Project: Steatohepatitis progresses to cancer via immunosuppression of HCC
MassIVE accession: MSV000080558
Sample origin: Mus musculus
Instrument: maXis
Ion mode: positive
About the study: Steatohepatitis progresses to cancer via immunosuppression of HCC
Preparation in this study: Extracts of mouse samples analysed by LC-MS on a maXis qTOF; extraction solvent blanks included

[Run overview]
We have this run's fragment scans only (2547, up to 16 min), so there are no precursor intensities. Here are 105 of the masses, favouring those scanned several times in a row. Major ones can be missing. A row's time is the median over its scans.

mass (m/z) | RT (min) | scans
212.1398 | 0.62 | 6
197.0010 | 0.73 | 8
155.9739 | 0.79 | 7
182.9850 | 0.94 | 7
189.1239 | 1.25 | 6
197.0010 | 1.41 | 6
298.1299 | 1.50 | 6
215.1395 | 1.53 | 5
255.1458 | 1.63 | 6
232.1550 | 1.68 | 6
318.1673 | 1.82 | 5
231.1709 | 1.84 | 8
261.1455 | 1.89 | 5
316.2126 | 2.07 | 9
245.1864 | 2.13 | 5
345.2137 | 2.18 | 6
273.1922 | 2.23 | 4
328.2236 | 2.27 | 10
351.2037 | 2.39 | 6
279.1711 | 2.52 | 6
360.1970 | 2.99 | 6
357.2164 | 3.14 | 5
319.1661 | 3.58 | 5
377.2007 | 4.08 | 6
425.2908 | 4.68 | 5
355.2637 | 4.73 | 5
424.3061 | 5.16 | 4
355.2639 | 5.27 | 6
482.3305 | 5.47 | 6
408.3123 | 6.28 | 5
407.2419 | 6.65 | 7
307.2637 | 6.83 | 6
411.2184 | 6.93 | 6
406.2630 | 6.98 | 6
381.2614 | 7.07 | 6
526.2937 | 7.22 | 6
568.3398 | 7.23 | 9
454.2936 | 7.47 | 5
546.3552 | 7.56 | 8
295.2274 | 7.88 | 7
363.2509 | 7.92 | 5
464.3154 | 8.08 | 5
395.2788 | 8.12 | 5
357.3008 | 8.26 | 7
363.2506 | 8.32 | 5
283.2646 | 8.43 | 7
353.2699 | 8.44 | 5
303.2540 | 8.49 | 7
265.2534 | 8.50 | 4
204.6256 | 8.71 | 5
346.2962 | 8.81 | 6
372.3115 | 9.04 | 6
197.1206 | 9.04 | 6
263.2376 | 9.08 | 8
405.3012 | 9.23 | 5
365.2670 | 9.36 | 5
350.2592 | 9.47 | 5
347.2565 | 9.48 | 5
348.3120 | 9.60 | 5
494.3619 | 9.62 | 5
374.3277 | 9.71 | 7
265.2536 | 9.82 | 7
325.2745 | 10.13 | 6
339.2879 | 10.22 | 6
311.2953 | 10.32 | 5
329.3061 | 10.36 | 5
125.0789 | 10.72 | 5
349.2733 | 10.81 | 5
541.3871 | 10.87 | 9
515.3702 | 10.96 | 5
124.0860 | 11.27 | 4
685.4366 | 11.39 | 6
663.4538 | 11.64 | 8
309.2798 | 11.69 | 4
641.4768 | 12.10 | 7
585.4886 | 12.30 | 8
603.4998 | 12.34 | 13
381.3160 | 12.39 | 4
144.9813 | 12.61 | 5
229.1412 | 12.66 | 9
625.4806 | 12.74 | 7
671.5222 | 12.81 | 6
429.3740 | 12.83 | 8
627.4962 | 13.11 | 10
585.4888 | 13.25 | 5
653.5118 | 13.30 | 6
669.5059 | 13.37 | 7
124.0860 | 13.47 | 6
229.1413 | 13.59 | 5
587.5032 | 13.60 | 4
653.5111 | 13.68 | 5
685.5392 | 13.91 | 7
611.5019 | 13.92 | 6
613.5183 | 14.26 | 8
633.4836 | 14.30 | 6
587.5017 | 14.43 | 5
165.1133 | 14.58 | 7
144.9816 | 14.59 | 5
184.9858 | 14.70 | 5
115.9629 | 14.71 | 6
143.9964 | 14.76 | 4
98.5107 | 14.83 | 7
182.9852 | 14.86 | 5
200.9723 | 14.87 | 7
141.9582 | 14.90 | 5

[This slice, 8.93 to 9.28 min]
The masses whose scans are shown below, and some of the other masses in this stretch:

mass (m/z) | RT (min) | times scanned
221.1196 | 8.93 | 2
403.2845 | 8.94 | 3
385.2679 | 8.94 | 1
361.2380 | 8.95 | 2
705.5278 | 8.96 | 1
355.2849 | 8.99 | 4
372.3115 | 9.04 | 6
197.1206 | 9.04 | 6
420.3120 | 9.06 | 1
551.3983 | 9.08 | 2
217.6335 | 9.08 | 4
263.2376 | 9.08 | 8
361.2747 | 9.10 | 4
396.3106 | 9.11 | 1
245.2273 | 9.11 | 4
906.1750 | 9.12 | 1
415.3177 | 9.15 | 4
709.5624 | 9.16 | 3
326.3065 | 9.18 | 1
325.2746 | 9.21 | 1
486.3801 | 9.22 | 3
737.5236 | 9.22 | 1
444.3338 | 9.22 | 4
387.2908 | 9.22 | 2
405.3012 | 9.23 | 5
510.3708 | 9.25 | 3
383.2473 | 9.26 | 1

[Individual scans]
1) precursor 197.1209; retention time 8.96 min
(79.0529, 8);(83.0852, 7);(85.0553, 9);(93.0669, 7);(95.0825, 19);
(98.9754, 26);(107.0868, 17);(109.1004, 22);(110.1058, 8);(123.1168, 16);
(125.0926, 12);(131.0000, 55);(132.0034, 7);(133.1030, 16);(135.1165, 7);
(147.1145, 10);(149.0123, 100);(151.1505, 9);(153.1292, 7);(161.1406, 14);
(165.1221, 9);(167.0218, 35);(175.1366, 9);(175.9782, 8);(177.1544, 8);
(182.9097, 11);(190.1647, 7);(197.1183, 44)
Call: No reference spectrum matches. No formula scored well. Mass differences fit CH2O2 + H2O to 133.1030.

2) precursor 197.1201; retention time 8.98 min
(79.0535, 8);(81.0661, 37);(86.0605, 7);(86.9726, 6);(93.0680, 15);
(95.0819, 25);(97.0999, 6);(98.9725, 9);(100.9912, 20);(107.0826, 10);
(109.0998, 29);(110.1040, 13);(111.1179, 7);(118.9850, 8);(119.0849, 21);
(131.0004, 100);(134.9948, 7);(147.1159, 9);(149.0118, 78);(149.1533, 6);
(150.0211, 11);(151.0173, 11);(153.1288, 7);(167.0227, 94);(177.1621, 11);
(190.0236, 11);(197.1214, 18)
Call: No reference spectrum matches. No formula scored well.

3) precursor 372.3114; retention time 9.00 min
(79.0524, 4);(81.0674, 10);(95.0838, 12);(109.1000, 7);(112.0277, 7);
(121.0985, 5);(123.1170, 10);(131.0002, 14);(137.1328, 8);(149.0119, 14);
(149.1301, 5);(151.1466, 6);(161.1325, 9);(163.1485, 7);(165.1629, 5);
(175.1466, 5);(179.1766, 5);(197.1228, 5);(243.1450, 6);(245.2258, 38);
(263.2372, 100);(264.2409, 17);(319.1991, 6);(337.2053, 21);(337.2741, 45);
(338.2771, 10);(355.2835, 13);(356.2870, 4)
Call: Ion C21H42NO4+, likely [M+NH4]+ of C21H38O4; structure open. (p = 0.98).
Annotated peaks:
109.1000 = C8H13+
123.1170 = C9H15+
137.1328 = C10H17+
151.1466 = C11H19+
161.1325 = C12H17+
165.1629 = C12H21+
175.1466 = C13H19+
245.2258 = C18H29+
263.2372 = C18H31O+
337.2741 = C21H37O3+ (H2O + NH3 lost)
355.2835 = C21H39O4+ (NH3 lost)

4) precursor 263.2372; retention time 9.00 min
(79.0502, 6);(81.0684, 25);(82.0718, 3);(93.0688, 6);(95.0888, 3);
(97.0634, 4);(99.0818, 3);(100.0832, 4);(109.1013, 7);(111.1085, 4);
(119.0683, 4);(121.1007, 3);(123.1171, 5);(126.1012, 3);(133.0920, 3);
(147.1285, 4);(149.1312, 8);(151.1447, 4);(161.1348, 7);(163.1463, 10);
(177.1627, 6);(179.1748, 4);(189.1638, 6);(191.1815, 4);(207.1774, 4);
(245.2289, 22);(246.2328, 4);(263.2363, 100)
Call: The ion is C18H31O+. Possibly formed in the source.

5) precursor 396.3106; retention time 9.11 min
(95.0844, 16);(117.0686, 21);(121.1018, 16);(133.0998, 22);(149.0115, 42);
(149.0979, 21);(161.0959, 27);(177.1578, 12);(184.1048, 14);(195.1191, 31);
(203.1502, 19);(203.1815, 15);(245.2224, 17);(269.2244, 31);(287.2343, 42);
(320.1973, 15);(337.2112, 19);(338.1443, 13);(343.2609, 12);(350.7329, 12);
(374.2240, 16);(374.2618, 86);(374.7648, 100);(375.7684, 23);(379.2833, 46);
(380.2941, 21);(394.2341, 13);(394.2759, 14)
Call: Tentative composition C23H42NO4+. Much of the strong signal is not assigned to this ion.

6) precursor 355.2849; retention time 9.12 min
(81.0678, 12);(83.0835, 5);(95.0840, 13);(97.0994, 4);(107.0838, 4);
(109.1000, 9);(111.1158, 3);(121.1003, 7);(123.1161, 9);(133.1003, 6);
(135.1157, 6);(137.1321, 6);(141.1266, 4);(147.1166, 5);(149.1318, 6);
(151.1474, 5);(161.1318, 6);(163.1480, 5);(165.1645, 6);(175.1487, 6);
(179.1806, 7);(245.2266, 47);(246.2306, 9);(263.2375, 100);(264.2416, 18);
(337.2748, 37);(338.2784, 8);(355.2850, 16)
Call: Elutes with scan 3, and the two masses fit one molecule, C21H38O4, as [M+NH4]+ there and [M+H]+ here. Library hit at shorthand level: MG 18:2 | C21H38O4 | [M+H]+. The chain is known only by its carbons and double bonds. Class: monoacylglycerol.
Annotated peaks:
109.1000 = C8H13+
111.1158 = C8H15+
121.1003 = C9H13+
123.1161 = C9H15+
133.1003 = C10H13+
135.1157 = C10H15+
137.1321 = C10H17+
141.1266 = C9H17O+
147.1166 = C11H15+
149.1318 = C11H17+
151.1474 = C11H19+
161.1318 = C12H17+
163.1480 = C12H19+
245.2266 = C18H29+
263.2375 = C18H31O+ (C3H8O3 lost)
355.2850 = precursor

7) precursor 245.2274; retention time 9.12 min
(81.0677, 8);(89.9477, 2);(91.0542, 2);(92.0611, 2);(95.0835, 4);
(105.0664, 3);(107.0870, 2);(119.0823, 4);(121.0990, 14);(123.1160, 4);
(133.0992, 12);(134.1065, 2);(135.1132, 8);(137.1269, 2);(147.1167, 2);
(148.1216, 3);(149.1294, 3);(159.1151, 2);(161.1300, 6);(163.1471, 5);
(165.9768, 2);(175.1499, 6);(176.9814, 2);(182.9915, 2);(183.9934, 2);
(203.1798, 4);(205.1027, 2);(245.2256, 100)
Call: Tentative composition C18H29+. This scan alone may not settle the call.

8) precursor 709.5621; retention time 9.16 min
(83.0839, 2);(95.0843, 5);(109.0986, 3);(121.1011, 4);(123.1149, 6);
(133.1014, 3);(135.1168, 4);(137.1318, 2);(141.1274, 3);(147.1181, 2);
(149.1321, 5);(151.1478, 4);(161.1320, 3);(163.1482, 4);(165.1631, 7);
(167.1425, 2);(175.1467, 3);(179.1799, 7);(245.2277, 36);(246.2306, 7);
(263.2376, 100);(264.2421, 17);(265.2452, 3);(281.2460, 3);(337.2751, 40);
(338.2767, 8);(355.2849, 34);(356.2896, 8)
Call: The ion is C42H77O8+.

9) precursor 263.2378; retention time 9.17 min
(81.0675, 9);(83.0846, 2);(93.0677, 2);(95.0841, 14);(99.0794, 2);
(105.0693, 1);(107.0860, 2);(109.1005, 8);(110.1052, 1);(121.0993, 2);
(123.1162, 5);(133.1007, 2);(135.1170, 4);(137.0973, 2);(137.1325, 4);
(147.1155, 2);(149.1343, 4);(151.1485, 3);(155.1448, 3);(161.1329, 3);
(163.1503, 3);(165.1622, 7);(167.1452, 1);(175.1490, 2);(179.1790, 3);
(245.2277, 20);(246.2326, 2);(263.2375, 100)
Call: The ion is C18H31O+. This scan alone may not settle the call.

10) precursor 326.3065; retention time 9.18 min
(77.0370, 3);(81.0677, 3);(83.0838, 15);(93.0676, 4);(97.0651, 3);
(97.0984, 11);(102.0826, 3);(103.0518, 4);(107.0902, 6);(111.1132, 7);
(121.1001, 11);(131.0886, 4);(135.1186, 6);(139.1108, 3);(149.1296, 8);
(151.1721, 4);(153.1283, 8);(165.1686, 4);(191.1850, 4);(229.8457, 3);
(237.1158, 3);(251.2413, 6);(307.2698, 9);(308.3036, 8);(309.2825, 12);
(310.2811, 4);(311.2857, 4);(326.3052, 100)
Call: The ion is C20H40NO2+.

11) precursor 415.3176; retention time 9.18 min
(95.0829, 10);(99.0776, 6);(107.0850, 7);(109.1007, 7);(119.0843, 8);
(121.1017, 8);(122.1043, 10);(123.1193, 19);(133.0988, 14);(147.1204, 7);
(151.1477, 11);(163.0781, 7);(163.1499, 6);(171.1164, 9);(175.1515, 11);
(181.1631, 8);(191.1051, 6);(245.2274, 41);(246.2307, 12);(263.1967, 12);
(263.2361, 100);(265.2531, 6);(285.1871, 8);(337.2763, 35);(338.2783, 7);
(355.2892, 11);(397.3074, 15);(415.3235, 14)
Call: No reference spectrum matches. No formula scored well. By mass alone: 171.1164 C13H15+, 151.1477 C11H19+, 119.0843 C9H11+, 109.1007 C8H13+, 107.0850 C8H11+.

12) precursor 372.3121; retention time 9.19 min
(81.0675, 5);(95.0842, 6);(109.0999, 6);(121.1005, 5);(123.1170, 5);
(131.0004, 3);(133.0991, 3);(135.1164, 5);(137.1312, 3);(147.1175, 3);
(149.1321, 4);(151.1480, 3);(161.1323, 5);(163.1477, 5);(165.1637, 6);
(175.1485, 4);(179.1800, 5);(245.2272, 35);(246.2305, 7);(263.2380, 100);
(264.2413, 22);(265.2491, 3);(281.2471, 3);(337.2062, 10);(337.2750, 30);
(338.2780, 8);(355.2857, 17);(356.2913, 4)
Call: Appears at about the same time as scan 6, and together they fit one molecule, C21H38O4, as [M+H]+ there and [M+NH4]+ here. The ion is then C21H42NO4+.

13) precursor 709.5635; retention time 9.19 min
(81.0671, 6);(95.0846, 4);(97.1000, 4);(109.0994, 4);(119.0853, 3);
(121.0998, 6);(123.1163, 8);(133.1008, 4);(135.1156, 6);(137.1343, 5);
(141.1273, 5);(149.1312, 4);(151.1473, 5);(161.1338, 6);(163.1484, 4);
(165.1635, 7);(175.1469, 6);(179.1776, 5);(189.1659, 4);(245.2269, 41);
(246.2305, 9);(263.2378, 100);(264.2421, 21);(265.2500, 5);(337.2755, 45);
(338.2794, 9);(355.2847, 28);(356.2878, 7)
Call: The ion is C42H77O8+.

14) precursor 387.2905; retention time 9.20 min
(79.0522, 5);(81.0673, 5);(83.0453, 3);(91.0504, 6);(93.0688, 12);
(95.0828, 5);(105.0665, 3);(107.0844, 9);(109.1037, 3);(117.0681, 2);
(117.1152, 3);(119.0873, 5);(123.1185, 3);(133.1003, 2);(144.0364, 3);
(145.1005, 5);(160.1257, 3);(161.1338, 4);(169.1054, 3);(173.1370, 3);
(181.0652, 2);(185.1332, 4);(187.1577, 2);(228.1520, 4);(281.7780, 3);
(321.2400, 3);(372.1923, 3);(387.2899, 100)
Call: Tentative composition C25H39O3+.

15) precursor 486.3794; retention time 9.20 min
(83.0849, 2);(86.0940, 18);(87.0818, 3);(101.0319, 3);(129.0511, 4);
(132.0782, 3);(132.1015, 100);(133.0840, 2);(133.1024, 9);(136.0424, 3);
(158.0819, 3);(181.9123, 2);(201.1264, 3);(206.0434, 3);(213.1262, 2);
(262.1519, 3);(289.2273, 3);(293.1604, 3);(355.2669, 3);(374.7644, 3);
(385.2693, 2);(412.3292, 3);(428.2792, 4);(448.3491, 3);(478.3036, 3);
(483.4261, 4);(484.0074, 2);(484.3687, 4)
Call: Tentative composition C27H52NO6+. (p = 0.82). Class: Fatty Acyls.
Annotated peaks:
132.1015 = C6H14NO2+

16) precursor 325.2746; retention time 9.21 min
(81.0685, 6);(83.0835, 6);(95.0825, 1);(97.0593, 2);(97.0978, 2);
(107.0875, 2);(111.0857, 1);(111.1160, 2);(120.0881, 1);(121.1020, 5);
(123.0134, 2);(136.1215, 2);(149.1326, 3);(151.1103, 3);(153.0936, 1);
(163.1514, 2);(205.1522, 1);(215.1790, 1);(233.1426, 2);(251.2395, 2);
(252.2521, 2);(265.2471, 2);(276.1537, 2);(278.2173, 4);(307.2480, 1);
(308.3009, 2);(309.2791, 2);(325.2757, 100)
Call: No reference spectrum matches. No formula scored well. By mass alone: 149.1326 C11H17+, 111.1160 C8H15+.

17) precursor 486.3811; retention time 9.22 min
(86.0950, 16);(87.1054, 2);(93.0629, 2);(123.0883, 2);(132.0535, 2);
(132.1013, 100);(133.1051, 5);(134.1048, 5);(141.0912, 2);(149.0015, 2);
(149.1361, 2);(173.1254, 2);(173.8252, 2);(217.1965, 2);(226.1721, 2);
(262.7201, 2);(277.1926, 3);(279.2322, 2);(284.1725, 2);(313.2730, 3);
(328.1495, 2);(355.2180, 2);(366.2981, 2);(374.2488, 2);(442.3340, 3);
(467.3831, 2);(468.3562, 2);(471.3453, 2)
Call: Tentative composition C27H52NO6+. (p = 0.59).
Annotated peaks:
132.1013 = C6H14NO2+

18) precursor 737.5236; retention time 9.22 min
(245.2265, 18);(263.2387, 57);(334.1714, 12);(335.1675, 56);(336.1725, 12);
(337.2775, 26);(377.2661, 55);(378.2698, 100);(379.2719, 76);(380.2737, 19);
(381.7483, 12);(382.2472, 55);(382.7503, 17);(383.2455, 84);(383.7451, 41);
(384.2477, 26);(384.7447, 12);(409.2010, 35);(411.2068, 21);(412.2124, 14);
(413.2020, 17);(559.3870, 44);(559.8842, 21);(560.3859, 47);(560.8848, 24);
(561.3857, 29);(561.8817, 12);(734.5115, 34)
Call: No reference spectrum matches. No formula scored well.

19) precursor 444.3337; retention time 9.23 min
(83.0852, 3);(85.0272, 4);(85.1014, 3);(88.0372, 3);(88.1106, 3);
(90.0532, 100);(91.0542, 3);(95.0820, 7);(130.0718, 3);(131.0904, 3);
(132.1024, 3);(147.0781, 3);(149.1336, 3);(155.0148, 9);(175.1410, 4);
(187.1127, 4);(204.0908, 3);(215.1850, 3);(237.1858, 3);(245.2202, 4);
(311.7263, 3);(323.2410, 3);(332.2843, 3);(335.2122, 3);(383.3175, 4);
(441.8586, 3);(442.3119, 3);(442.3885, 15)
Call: Tentative composition C24H46NO6+. This scan alone may not settle the call.

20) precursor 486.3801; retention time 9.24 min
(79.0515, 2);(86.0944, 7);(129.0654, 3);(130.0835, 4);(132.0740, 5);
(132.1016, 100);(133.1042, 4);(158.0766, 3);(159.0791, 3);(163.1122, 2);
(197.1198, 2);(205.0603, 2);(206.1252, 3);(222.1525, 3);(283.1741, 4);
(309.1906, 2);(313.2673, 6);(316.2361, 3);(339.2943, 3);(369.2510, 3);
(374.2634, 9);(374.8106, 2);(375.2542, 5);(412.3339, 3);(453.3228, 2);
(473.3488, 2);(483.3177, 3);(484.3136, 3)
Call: Tentative composition C27H52NO6+. (p = 0.78).
Annotated peaks:
132.1016 = C6H14NO2+

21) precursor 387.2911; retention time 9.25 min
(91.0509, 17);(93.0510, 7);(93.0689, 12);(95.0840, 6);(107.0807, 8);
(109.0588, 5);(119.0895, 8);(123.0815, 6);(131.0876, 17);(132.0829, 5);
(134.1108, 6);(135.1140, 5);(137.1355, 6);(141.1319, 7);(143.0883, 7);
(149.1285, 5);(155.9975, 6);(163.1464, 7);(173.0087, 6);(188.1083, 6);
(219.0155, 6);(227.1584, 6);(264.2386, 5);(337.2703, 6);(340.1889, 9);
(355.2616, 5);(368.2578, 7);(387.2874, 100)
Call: Tentative composition C25H39O3+. This scan alone may not settle the call.

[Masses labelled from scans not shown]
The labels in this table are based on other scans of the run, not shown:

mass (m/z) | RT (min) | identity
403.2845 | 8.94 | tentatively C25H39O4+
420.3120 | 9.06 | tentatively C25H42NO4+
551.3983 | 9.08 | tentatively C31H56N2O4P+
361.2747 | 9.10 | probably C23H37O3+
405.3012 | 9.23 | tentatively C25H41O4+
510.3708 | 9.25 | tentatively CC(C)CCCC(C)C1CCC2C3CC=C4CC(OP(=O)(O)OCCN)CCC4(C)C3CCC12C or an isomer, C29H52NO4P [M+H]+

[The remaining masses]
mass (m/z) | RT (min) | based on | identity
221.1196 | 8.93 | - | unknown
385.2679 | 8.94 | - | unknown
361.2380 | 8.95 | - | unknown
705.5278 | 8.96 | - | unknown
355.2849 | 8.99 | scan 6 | putatively MG 18:2, C21H38O4 [M+H]+
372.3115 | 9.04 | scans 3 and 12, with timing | probably [M+NH4]+ of the molecule that gives 355.2849 (putatively MG 18:2)
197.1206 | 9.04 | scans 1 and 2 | unknown
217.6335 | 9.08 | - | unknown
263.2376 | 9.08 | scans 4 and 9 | probably C18H31O+
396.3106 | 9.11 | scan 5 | tentatively C23H42NO4+ (the spectrum may be mixed)
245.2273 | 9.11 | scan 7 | tentatively C18H29+
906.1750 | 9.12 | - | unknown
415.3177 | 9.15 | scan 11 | unknown
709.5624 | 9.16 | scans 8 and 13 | probably C42H77O8+
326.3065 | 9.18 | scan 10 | probably C20H40NO2+
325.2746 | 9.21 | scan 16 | unknown
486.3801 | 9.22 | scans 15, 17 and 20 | tentatively C27H52NO6+
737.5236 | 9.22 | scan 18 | unknown
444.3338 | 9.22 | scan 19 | tentatively C24H46NO6+
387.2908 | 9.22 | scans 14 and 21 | tentatively C25H39O3+
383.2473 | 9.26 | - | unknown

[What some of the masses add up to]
- At 8.99 min, 2 masses probably come from one molecule, putatively MG 18:2 (C21H38O4): 355.2849 [M+H]+ and 372.3115 [M+NH4]+.